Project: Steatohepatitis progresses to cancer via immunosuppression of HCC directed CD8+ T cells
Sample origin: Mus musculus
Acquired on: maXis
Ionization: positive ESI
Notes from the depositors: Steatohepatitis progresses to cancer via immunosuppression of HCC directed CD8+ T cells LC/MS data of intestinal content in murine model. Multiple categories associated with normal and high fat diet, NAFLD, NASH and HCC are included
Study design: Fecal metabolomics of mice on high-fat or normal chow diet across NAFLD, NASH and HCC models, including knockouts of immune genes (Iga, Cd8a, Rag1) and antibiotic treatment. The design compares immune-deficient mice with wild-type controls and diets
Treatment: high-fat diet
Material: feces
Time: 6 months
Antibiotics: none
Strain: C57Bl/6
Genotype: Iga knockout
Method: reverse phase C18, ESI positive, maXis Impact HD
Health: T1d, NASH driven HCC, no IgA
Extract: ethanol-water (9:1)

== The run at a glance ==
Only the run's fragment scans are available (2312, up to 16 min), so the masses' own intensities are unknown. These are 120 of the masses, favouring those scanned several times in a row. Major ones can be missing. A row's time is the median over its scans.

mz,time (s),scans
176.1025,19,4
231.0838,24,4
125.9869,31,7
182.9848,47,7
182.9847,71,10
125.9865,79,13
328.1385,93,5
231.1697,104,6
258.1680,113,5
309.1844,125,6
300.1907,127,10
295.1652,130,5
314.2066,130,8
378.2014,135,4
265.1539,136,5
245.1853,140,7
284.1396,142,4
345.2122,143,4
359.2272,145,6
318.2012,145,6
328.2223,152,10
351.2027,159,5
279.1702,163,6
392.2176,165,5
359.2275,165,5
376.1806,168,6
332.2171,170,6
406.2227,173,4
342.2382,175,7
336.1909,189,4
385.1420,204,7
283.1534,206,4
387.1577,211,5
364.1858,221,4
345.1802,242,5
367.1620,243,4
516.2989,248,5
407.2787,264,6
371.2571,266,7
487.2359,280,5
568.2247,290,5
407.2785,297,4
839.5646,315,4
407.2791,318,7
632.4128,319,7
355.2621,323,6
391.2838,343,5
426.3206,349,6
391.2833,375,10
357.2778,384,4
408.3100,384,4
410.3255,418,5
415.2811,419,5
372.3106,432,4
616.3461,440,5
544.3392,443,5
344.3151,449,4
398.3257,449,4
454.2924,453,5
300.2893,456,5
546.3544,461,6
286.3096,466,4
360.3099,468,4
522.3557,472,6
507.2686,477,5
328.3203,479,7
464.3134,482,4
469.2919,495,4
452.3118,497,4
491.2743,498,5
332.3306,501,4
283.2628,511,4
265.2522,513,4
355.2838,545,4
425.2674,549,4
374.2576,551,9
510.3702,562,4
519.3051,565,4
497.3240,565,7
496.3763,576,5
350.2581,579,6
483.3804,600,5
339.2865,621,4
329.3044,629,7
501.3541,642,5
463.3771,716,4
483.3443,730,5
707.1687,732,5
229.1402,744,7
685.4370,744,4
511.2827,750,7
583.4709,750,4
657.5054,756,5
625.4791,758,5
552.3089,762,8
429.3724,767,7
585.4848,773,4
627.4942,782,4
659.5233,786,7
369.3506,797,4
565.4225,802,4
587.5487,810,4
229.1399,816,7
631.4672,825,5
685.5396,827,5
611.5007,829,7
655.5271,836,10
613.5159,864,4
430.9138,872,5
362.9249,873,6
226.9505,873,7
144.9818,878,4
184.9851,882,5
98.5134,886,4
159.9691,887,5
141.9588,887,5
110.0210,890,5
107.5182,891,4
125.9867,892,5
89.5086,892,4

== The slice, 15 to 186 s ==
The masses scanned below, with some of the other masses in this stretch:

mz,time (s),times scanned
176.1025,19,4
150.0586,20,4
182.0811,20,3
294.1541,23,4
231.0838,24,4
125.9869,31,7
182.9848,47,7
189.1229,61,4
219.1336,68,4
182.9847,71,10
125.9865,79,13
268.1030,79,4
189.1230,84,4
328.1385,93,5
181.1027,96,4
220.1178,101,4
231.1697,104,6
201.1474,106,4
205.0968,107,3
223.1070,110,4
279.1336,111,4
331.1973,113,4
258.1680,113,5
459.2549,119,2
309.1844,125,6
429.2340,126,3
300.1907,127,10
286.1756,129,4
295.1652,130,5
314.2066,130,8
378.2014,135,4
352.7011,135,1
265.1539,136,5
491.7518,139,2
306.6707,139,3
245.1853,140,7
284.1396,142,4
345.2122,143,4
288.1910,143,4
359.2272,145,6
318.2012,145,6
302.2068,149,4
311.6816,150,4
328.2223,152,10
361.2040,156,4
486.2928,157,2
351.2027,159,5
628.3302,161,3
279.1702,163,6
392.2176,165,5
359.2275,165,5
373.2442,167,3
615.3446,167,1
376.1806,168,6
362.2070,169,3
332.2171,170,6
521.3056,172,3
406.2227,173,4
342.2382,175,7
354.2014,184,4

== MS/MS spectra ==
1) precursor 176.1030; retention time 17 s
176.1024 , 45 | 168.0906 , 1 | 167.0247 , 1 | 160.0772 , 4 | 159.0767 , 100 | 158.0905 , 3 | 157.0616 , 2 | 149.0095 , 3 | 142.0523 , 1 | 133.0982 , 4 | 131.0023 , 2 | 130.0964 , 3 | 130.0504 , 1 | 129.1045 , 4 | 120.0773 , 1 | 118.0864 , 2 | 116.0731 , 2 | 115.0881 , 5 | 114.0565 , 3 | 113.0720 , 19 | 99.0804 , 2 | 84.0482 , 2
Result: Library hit: Citrulline; C6H13N3O3; [M+H]+; C(N)(CCCNC(N)=O)C(=O)O.
Annotated peaks: 176.1024 C6H14N3O3+ precursor; 159.0767 C6H11N2O3+ loss of NH3; 130.0964 C5H12N3O+ loss of CH2O2

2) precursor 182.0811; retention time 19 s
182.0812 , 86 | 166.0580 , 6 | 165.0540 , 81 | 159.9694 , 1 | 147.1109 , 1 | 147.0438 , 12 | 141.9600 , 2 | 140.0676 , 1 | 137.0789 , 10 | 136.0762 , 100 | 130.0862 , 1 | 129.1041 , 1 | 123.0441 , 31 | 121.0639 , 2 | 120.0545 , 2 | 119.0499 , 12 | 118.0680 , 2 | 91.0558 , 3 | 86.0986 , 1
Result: [M+H]+, C9H11NO3, NC(Cc1ccc(O)cc1)C(=O)O, Tyrosine [level 2] Isomers are not excluded.
Annotated peaks: 182.0812 C9H12NO3+ precursor; 165.0540 C9H9O3+ loss of NH3; 147.0438 C9H7O2+ loss of H2O + NH3; 136.0762 C8H10NO+ loss of CH2O2; 123.0441 C7H7O2+ loss of C2H5NO; 121.0639 C8H9O+ loss of CH3NO2; 119.0499 C8H7O+ loss of CH5NO2

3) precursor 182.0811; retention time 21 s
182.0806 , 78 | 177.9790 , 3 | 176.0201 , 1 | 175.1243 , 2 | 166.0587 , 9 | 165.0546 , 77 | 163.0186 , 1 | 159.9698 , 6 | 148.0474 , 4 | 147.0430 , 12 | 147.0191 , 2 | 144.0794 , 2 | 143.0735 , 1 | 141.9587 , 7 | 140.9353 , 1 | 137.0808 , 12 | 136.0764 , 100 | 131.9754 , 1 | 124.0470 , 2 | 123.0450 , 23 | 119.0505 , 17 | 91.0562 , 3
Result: Neutral formula C9H11NO3 ([M+H]+); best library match Tyrosine, SMILES NC(Cc1ccc(O)cc1)C(=O)O. No standard was run, so an isomer is possible.
Annotated peaks: 182.0806 C9H12NO3+ precursor; 165.0546 C9H9O3+ loss of NH3; 147.0430 C9H7O2+ loss of H2O + NH3; 136.0764 C8H10NO+ loss of CH2O2

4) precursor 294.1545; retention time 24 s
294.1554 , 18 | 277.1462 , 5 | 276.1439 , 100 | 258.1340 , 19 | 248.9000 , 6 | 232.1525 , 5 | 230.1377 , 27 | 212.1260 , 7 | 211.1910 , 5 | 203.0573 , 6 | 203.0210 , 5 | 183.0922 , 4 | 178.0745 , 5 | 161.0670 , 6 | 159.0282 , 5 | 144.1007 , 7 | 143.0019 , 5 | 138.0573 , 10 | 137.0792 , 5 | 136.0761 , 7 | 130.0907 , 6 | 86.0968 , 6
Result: Ion formula C12H24NO7+; adduct and structure open.
Annotated peaks: 294.1554 C12H24NO7+ precursor; 276.1439 C12H22NO6+ loss of H2O; 258.1340 C12H20NO5+ loss of 2 H2O; 230.1377 C11H20NO4+ loss of CH2O2 + H2O; 159.0282 C6H7O5+; 136.0761 C8H10NO+; 86.0968 C5H12N+

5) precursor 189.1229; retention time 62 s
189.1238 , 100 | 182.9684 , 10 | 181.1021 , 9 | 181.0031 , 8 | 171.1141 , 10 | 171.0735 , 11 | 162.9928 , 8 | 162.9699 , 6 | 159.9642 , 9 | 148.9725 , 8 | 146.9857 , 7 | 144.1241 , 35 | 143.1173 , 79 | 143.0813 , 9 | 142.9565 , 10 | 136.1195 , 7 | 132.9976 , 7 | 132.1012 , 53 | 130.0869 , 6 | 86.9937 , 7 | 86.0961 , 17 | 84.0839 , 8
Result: C8H17N2O3+; most likely C8H16N2O3 as [M+H]+. No structure assigned.
Structure candidates for C8H16N2O3 [M+H]+, most likely first: Gly-Leu, CC(C)CC(NC(=O)CN)C(=O)O: 39%; Gly-Ile, CCC(C)C(NC(=O)CN)C(=O)O: 11%; 2-[(2-aminoacetyl)amino]-2-ethylbutanoic acid, CCC(CC)(NC(=O)CN)C(=O)O: 3%; none of these: 47%
Annotated peaks: 189.1238 C8H17N2O3+ precursor; 143.1173 C7H15N2O+ loss of CH2O2; 143.0813 C6H11N2O2+ loss of C2H6O; 132.1012 C6H14NO2+ loss of C2H3NO; 130.0869 C6H12NO2+ loss of C2H5NO; 86.0961 C5H12N+ loss of C3H5NO3

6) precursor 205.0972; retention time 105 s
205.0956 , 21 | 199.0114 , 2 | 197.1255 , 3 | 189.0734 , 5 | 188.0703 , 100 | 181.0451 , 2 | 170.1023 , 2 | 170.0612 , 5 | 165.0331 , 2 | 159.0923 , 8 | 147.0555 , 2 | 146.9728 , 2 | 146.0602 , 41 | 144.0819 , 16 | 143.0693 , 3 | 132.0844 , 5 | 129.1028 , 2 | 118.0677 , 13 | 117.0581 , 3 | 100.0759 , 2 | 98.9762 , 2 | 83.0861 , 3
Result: [M+H]+ of Tryptophan (C11H12N2O2); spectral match. NC(Cc1c[nH]c2ccccc12)C(=O)O The isomer O=C(O)CNCc1c[nH]c2ccccc12 fits about as well.
Annotated peaks: 205.0956 C11H13N2O2+ precursor; 188.0703 C11H10NO2+ loss of NH3; 159.0923 C10H11N2+ loss of CH2O2; 146.0602 C9H8NO+ loss of C2H5NO

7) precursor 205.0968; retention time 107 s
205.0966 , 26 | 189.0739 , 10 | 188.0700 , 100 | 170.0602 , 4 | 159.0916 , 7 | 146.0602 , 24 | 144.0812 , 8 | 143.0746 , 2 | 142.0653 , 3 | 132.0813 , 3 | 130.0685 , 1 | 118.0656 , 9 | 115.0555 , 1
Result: Tryptophan, C11H12N2O2, [M+H]+, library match (level 2). SMILES NC(Cc1c[nH]c2ccccc12)C(=O)O Alternative with the same formula: O=C(O)CNCc1c[nH]c2ccccc12.
Annotated peaks: 205.0966 C11H13N2O2+ precursor; 188.0700 C11H10NO2+ loss of NH3; 170.0602 C11H8NO+ loss of H2O + NH3; 159.0916 C10H11N2+ loss of CH2O2; 146.0602 C9H8NO+ loss of C2H5NO; 144.0812 C10H10N+ loss of CH3NO2; 132.0813 C9H10N+ loss of C2H3NO2; 118.0656 C8H8N+ loss of C3H5NO2

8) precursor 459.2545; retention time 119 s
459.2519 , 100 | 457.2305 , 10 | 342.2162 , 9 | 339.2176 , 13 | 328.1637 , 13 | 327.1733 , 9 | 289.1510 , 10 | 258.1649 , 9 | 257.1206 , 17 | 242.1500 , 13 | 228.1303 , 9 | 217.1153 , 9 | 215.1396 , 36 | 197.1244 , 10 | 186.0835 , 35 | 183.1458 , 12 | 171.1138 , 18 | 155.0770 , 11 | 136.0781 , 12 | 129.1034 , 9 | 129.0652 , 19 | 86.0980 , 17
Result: Small ions: 129.0652 C5H9N2O2+.

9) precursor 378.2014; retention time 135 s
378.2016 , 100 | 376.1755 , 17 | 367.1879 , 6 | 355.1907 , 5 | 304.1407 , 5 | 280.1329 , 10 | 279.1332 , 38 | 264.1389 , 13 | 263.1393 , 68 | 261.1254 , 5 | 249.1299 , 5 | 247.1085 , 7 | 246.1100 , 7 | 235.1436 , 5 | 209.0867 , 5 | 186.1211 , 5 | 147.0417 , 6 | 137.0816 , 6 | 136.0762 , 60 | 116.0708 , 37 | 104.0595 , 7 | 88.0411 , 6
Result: C19H28N3O5+; most likely C19H27N3O5 as [M+H]+. No structure assigned. Class: Carboxylic acids and derivatives.
Structure candidates for C19H27N3O5 [M+H]+, most likely first: Val-Tyr-Pro, CC(C)C(N)C(=O)NC(Cc1ccc(O)cc1)C(=O)N1CCCC1C(=O)O: 13%; Tyr-Val-Pro, CC(C)C(NC(=O)C(N)Cc1ccc(O)cc1)C(=O)N1CCCC1C(=O)O: 4%; none of these: 83%
Annotated peaks: 378.2016 C19H28N3O5+ precursor; 280.1329 C18H18NO2+; 279.1332 C14H19N2O4+ loss of C5H9NO; 264.1389 C18H18NO+; 263.1393 C14H19N2O3+ loss of C5H9NO2; 247.1085 C13H15N2O3+ loss of C6H13NO2; 235.1436 C13H19N2O2+ loss of C6H9NO3; 136.0762 C8H10NO+; 116.0708 C5H10NO2+

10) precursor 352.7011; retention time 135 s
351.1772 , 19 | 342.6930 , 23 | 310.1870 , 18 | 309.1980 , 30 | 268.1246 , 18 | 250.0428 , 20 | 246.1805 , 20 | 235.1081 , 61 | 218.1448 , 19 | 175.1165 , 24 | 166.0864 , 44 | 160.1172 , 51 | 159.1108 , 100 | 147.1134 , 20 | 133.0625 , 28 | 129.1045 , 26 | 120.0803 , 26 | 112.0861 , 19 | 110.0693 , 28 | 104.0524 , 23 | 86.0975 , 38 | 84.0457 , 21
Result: Small ions: 120.0803 C8H10N+, 112.0861 C5H10N3+.

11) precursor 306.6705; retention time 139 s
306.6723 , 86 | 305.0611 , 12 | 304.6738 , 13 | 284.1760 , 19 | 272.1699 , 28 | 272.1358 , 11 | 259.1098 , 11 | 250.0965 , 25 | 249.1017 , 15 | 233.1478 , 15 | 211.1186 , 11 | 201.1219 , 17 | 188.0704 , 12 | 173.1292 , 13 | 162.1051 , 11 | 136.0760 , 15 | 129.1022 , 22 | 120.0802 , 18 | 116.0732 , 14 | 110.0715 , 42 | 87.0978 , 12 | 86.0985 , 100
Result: Unassigned.

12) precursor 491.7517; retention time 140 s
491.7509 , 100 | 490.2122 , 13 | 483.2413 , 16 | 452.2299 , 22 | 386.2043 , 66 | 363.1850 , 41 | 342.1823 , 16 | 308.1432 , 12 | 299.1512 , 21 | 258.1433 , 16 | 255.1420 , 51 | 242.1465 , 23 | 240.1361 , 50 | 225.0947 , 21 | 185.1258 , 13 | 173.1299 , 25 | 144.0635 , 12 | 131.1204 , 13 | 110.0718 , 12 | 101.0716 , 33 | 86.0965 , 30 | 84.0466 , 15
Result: Small ions: 86.0965 C5H12N+.

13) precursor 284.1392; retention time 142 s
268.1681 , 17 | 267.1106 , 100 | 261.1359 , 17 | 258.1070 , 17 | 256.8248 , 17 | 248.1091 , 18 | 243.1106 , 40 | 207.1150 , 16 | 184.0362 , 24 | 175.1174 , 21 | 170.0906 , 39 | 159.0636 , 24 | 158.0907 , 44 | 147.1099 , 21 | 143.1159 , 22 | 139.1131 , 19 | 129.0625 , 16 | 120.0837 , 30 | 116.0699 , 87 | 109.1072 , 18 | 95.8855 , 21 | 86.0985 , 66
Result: Ion formula probably C16H18N3O2+. Some main peaks are unassigned, so the spectrum may be mixed.

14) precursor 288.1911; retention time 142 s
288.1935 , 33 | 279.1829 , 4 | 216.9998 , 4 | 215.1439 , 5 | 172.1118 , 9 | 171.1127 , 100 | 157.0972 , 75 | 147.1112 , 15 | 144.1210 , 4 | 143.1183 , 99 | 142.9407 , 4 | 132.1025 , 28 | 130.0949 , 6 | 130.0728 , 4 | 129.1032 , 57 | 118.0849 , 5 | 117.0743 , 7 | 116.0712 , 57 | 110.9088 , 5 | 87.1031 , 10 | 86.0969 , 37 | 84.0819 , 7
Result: C13H26N3O4+; most likely C13H25N3O4 as [M+H]+. No structure assigned.
Structure candidates for C13H25N3O4 [M+H]+, most likely first: Gly-Val-Leu, CC(C)CC(NC(=O)C(NC(=O)CN)C(C)C)C(=O)O: 16%; Gly-Leu-Val, CC(C)CC(NC(=O)CN)C(=O)NC(C(=O)O)C(C)C: 11%; Gly-Val-Ile, CCC(C)C(NC(=O)C(NC(=O)CN)C(C)C)C(=O)O: 9%; Gly-Ile-Val, CCC(C)C(NC(=O)CN)C(=O)NC(C(=O)O)C(C)C: 7%; none of these: 57%
Annotated peaks: 288.1935 C13H26N3O4+ precursor; 172.1118 C12H14N+; 171.1127 C8H15N2O2+ loss of C5H11NO2; 157.0972 C7H13N2O2+ loss of C6H13NO2; 143.1183 C7H15N2O+ loss of C6H11NO3; 132.1025 C6H14NO2+ loss of C7H12N2O2; 116.0712 C5H10NO2+ loss of C8H16N2O2; 86.0969 C5H12N+

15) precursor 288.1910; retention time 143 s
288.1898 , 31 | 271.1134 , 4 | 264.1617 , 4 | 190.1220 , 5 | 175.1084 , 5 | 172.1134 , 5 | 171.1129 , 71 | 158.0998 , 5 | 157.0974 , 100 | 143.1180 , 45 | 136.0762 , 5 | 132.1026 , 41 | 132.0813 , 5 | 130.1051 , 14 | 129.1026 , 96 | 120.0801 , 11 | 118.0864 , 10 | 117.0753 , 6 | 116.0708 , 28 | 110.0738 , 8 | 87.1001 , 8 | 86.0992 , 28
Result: C13H26N3O4+; most likely C13H25N3O4 as [M+H]+. No structure assigned. Class: Carboxylic acids and derivatives.
Structure candidates for C13H25N3O4 [M+H]+, most likely first: Gly-Val-Leu, CC(C)CC(NC(=O)C(NC(=O)CN)C(C)C)C(=O)O: 16%; Gly-Leu-Val, CC(C)CC(NC(=O)CN)C(=O)NC(C(=O)O)C(C)C: 11%; Gly-Val-Ile, CCC(C)C(NC(=O)C(NC(=O)CN)C(C)C)C(=O)O: 9%; Gly-Ile-Val, CCC(C)C(NC(=O)CN)C(=O)NC(C(=O)O)C(C)C: 7%; none of these: 57%
Annotated peaks: 288.1898 C13H26N3O4+ precursor; 190.1220 C12H16NO+; 175.1084 C7H15N2O3+ loss of C6H11NO; 171.1129 C8H15N2O2+ loss of C5H11NO2; 157.0974 C7H13N2O2+ loss of C6H13NO2; 143.1180 C7H15N2O+ loss of C6H11NO3; 136.0762 C8H10NO+; 132.1026 C6H14NO2+ loss of C7H12N2O2; 132.0813 C9H10N+; 129.1026 C6H13N2O+ loss of C7H13NO3; 120.0801 C8H10N+; 118.0864 C5H12NO2+ loss of C8H14N2O2; 116.0708 C5H10NO2+ loss of C8H16N2O2

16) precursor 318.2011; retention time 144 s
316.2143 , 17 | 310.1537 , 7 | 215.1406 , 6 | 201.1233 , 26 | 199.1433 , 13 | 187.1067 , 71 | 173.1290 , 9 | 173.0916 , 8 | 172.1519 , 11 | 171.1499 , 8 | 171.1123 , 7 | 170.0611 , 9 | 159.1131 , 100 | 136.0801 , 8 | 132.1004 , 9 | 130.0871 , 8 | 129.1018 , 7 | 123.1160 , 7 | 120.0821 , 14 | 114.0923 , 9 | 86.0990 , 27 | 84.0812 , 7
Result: C14H28N3O5+; most likely C14H27N3O5 as [M+H]+. No structure assigned. Class: Carboxylic acids and derivatives.
Structure candidates for C14H27N3O5 [M+H]+, most likely first: Ser-Val-Ile, CCC(C)C(NC(=O)C(NC(=O)C(N)CO)C(C)C)C(=O)O: 12%; Ser-Val-Leu, CC(C)CC(NC(=O)C(NC(=O)C(N)CO)C(C)C)C(=O)O: 6%; none of these: 82%
Annotated peaks: 201.1233 C9H17N2O3+ loss of C5H11NO2; 199.1433 C10H19N2O2+ loss of C4H9NO3; 187.1067 C8H15N2O3+ loss of C6H13NO2; 173.1290 C8H17N2O2+ loss of C6H11NO3; 173.0916 C7H13N2O3+ loss of C7H15NO2; 171.1499 C9H19N2O+ loss of C5H9NO4; 171.1123 C8H15N2O2+ loss of C6H13NO3; 159.1131 C7H15N2O2+ loss of C7H13NO3; 129.1018 C6H13N2O+ loss of C8H15NO4; 123.1160 C9H15+ loss of C5H13N3O5; 84.0812 C5H10N+

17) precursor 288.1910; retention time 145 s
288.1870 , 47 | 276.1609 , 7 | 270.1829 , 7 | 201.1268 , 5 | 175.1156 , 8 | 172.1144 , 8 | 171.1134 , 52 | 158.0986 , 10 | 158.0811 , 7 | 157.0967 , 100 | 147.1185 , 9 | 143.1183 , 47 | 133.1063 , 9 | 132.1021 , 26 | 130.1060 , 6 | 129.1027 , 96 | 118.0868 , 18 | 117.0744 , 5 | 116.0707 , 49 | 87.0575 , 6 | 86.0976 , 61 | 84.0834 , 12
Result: C13H26N3O4+; most likely C13H25N3O4 as [M+H]+. No structure assigned.
Structure candidates for C13H25N3O4 [M+H]+, most likely first: Gly-Val-Leu, CC(C)CC(NC(=O)C(NC(=O)CN)C(C)C)C(=O)O: 16%; Gly-Leu-Val, CC(C)CC(NC(=O)CN)C(=O)NC(C(=O)O)C(C)C: 11%; Gly-Val-Ile, CCC(C)C(NC(=O)C(NC(=O)CN)C(C)C)C(=O)O: 9%; Gly-Ile-Val, CCC(C)C(NC(=O)CN)C(=O)NC(C(=O)O)C(C)C: 7%; none of these: 57%
Annotated peaks: 171.1134 C8H15N2O2+ loss of C5H11NO2; 158.0811 C7H12NO3+ loss of C6H14N2O; 157.0967 C7H13N2O2+ loss of C6H13NO2; 143.1183 C7H15N2O+ loss of C6H11NO3; 132.1021 C6H14NO2+ loss of C7H12N2O2; 129.1027 C6H13N2O+ loss of C7H13NO3; 118.0868 C5H12NO2+ loss of C8H14N2O2; 116.0707 C5H10NO2+ loss of C8H16N2O2

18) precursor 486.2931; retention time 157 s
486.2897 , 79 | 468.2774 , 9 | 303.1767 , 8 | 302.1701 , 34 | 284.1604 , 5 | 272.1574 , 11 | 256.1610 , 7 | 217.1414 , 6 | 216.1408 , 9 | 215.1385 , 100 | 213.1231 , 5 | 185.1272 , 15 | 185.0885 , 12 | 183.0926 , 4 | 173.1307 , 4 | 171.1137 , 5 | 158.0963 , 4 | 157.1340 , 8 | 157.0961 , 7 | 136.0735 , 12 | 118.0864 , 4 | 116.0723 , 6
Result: C22H40N5O7+; most likely C22H39N5O7 as [M+H]+. No structure assigned. Class: Polypeptides.
Structure candidates for C22H39N5O7 [M+H]+, most likely first: CC(C)CC(N)C(=O)NC(C)C(=O)NC(CO)C(=O)N1CCCC1C(=O)NC(C(=O)O)C(C)C (in silico): 9%; CC(C)CC(NC(=O)C(C)N)C(=O)NC(CO)C(=O)N1CCCC1C(=O)NC(C(=O)O)C(C)C (in silico): 3%; none of these: 88%
Annotated peaks: 486.2897 C22H40N5O7+ precursor; 302.1701 C13H24N3O5+ loss of C9H16N2O2; 284.1604 C13H22N3O4+; 272.1574 C7H22N5O6+; 256.1610 C7H22N5O5+; 215.1385 C10H19N2O3+; 213.1231 C10H17N2O3+; 158.0963 C11H12N+; 157.1340 C8H17N2O+; 157.0961 C7H13N2O2+; 118.0864 C5H12NO2+

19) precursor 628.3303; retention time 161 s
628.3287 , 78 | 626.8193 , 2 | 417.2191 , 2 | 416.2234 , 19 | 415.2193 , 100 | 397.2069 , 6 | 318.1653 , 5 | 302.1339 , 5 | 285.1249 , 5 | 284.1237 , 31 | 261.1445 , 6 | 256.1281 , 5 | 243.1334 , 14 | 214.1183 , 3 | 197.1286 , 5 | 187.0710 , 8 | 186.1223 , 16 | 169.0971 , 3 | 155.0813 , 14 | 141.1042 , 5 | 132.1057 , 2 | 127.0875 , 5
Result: C27H46N7O10+; most likely C27H45N7O10 as [M+H]+. No structure assigned.
Structure candidates for C27H45N7O10 [M+H]+, most likely first: CCC(C)C(NC(=O)C(CCC(=O)O)NC(=O)CNC(=O)C1CCCN1C(=O)C(NC(=O)C(N)CC(N)=O)C(C)C)C(=O)O (in silico): 8%; CC(C)CC(NC(=O)C(CCC(=O)O)NC(=O)CNC(=O)C1CCCN1C(=O)C(NC(=O)C(N)CC(N)=O)C(C)C)C(=O)O (in silico): 3%; none of these: 89%
Annotated peaks: 628.3287 C27H46N7O10+ precursor; 415.2193 C18H31N4O7+; 318.1653 C13H24N3O6+; 302.1339 C12H20N3O6+; 284.1237 C12H18N3O5+; 256.1281 C11H18N3O4+; 243.1334 C11H19N2O4+; 197.1286 C10H17N2O2+; 187.0710 C7H11N2O4+; 155.0813 C7H11N2O2+

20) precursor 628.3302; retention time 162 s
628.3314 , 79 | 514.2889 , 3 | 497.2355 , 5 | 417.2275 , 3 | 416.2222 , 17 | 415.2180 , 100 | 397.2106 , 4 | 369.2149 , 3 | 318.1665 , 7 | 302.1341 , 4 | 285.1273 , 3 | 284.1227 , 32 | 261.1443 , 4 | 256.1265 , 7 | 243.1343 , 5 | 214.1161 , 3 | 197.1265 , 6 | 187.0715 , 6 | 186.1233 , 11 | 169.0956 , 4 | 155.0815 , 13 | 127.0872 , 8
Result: C27H46N7O10+; most likely C27H45N7O10 as [M+H]+. No structure assigned.
Structure candidates for C27H45N7O10 [M+H]+, most likely first: CCC(C)C(NC(=O)C(CCC(=O)O)NC(=O)CNC(=O)C1CCCN1C(=O)C(NC(=O)C(N)CC(N)=O)C(C)C)C(=O)O (in silico): 8%; CC(C)CC(NC(=O)C(CCC(=O)O)NC(=O)CNC(=O)C1CCCN1C(=O)C(NC(=O)C(N)CC(N)=O)C(C)C)C(=O)O (in silico): 3%; none of these: 89%
Annotated peaks: 628.3314 C27H46N7O10+ precursor; 415.2180 C18H31N4O7+; 302.1341 C12H20N3O6+; 186.1233 C8H16N3O2+; 155.0815 C7H11N2O2+; 127.0872 C6H11N2O+

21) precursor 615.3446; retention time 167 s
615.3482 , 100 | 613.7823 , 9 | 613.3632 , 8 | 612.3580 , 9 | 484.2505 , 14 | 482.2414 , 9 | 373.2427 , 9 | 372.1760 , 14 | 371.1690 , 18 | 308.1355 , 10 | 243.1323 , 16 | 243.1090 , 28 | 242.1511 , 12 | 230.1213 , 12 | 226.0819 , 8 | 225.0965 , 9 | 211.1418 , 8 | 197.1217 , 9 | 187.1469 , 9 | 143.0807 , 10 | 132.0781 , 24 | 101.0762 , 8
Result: Small ions: 143.0807 C6H11N2O2+.

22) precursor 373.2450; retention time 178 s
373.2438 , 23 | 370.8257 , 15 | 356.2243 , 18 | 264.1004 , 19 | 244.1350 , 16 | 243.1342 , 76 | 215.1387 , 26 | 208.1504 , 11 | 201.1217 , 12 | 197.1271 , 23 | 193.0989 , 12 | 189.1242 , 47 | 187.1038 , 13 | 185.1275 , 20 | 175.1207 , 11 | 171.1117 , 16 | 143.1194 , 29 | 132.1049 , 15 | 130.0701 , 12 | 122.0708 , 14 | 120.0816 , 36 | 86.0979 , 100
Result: Ion formula C17H33N4O5+; adduct and structure open. A better scan would help confirm this.

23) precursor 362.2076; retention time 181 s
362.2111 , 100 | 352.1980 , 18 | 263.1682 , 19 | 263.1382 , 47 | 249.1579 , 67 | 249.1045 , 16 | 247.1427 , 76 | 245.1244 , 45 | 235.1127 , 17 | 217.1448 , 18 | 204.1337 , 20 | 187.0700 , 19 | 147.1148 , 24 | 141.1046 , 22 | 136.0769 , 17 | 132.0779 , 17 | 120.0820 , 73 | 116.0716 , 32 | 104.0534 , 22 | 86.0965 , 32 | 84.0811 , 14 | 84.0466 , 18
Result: Small ions: 86.0965 C5H12N+, 84.0811 C5H10N+.

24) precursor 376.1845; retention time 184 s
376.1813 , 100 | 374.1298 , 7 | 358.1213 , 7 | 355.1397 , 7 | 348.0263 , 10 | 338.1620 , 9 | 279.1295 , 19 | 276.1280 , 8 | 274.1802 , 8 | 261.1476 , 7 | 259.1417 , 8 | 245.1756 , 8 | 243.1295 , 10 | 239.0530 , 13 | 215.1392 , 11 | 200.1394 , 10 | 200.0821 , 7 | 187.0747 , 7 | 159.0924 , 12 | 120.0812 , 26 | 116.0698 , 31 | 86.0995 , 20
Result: Small ions: 120.0812 C8H10N+, 116.0698 C5H10NO2+.

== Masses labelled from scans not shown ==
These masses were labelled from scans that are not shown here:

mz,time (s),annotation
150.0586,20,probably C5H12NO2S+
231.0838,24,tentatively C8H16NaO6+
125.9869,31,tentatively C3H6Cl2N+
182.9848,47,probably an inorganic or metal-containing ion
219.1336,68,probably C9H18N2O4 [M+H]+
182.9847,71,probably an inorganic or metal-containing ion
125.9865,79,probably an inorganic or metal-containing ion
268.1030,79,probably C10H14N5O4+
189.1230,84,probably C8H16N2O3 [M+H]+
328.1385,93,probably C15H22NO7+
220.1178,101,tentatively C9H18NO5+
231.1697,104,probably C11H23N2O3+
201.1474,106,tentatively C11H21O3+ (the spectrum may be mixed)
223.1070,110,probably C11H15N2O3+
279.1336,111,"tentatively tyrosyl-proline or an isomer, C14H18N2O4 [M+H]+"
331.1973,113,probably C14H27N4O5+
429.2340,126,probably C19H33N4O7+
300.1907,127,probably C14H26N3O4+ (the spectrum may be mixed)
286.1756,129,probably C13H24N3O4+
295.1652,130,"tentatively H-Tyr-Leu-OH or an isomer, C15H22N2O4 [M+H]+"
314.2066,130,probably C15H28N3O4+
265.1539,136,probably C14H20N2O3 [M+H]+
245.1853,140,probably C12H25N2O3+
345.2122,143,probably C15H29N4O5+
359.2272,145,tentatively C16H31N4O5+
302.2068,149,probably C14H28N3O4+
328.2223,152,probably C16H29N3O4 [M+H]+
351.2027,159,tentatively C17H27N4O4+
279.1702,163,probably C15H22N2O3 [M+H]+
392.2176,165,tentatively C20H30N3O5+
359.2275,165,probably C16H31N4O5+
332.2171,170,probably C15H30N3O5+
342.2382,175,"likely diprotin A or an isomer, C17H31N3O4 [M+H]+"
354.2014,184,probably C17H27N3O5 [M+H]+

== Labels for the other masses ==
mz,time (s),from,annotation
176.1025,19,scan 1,"putatively Citrulline, C6H13N3O3 [M+H]+"
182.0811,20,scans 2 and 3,"putatively Tyrosine, C9H11NO3 [M+H]+"
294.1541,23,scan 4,C12H24NO7+
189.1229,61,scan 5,probably C8H16N2O3 [M+H]+
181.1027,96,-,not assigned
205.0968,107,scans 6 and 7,"putatively Tryptophan or an isomer, C11H12N2O2 [M+H]+"
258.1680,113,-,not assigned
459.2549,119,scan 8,not assigned
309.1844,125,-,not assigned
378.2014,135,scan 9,probably C19H27N3O5 [M+H]+
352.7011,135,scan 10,not assigned
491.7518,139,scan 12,not assigned
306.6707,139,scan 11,not assigned
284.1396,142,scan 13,tentatively C16H18N3O2+ (the spectrum may be mixed)
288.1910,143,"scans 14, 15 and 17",probably C13H25N3O4 [M+H]+
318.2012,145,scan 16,probably C14H27N3O5 [M+H]+
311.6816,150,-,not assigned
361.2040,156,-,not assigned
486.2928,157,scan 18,probably C22H39N5O7 [M+H]+
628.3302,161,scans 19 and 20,probably C27H45N7O10 [M+H]+
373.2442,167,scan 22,probably C17H33N4O5+
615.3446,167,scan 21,not assigned
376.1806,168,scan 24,not assigned
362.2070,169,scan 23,not assigned
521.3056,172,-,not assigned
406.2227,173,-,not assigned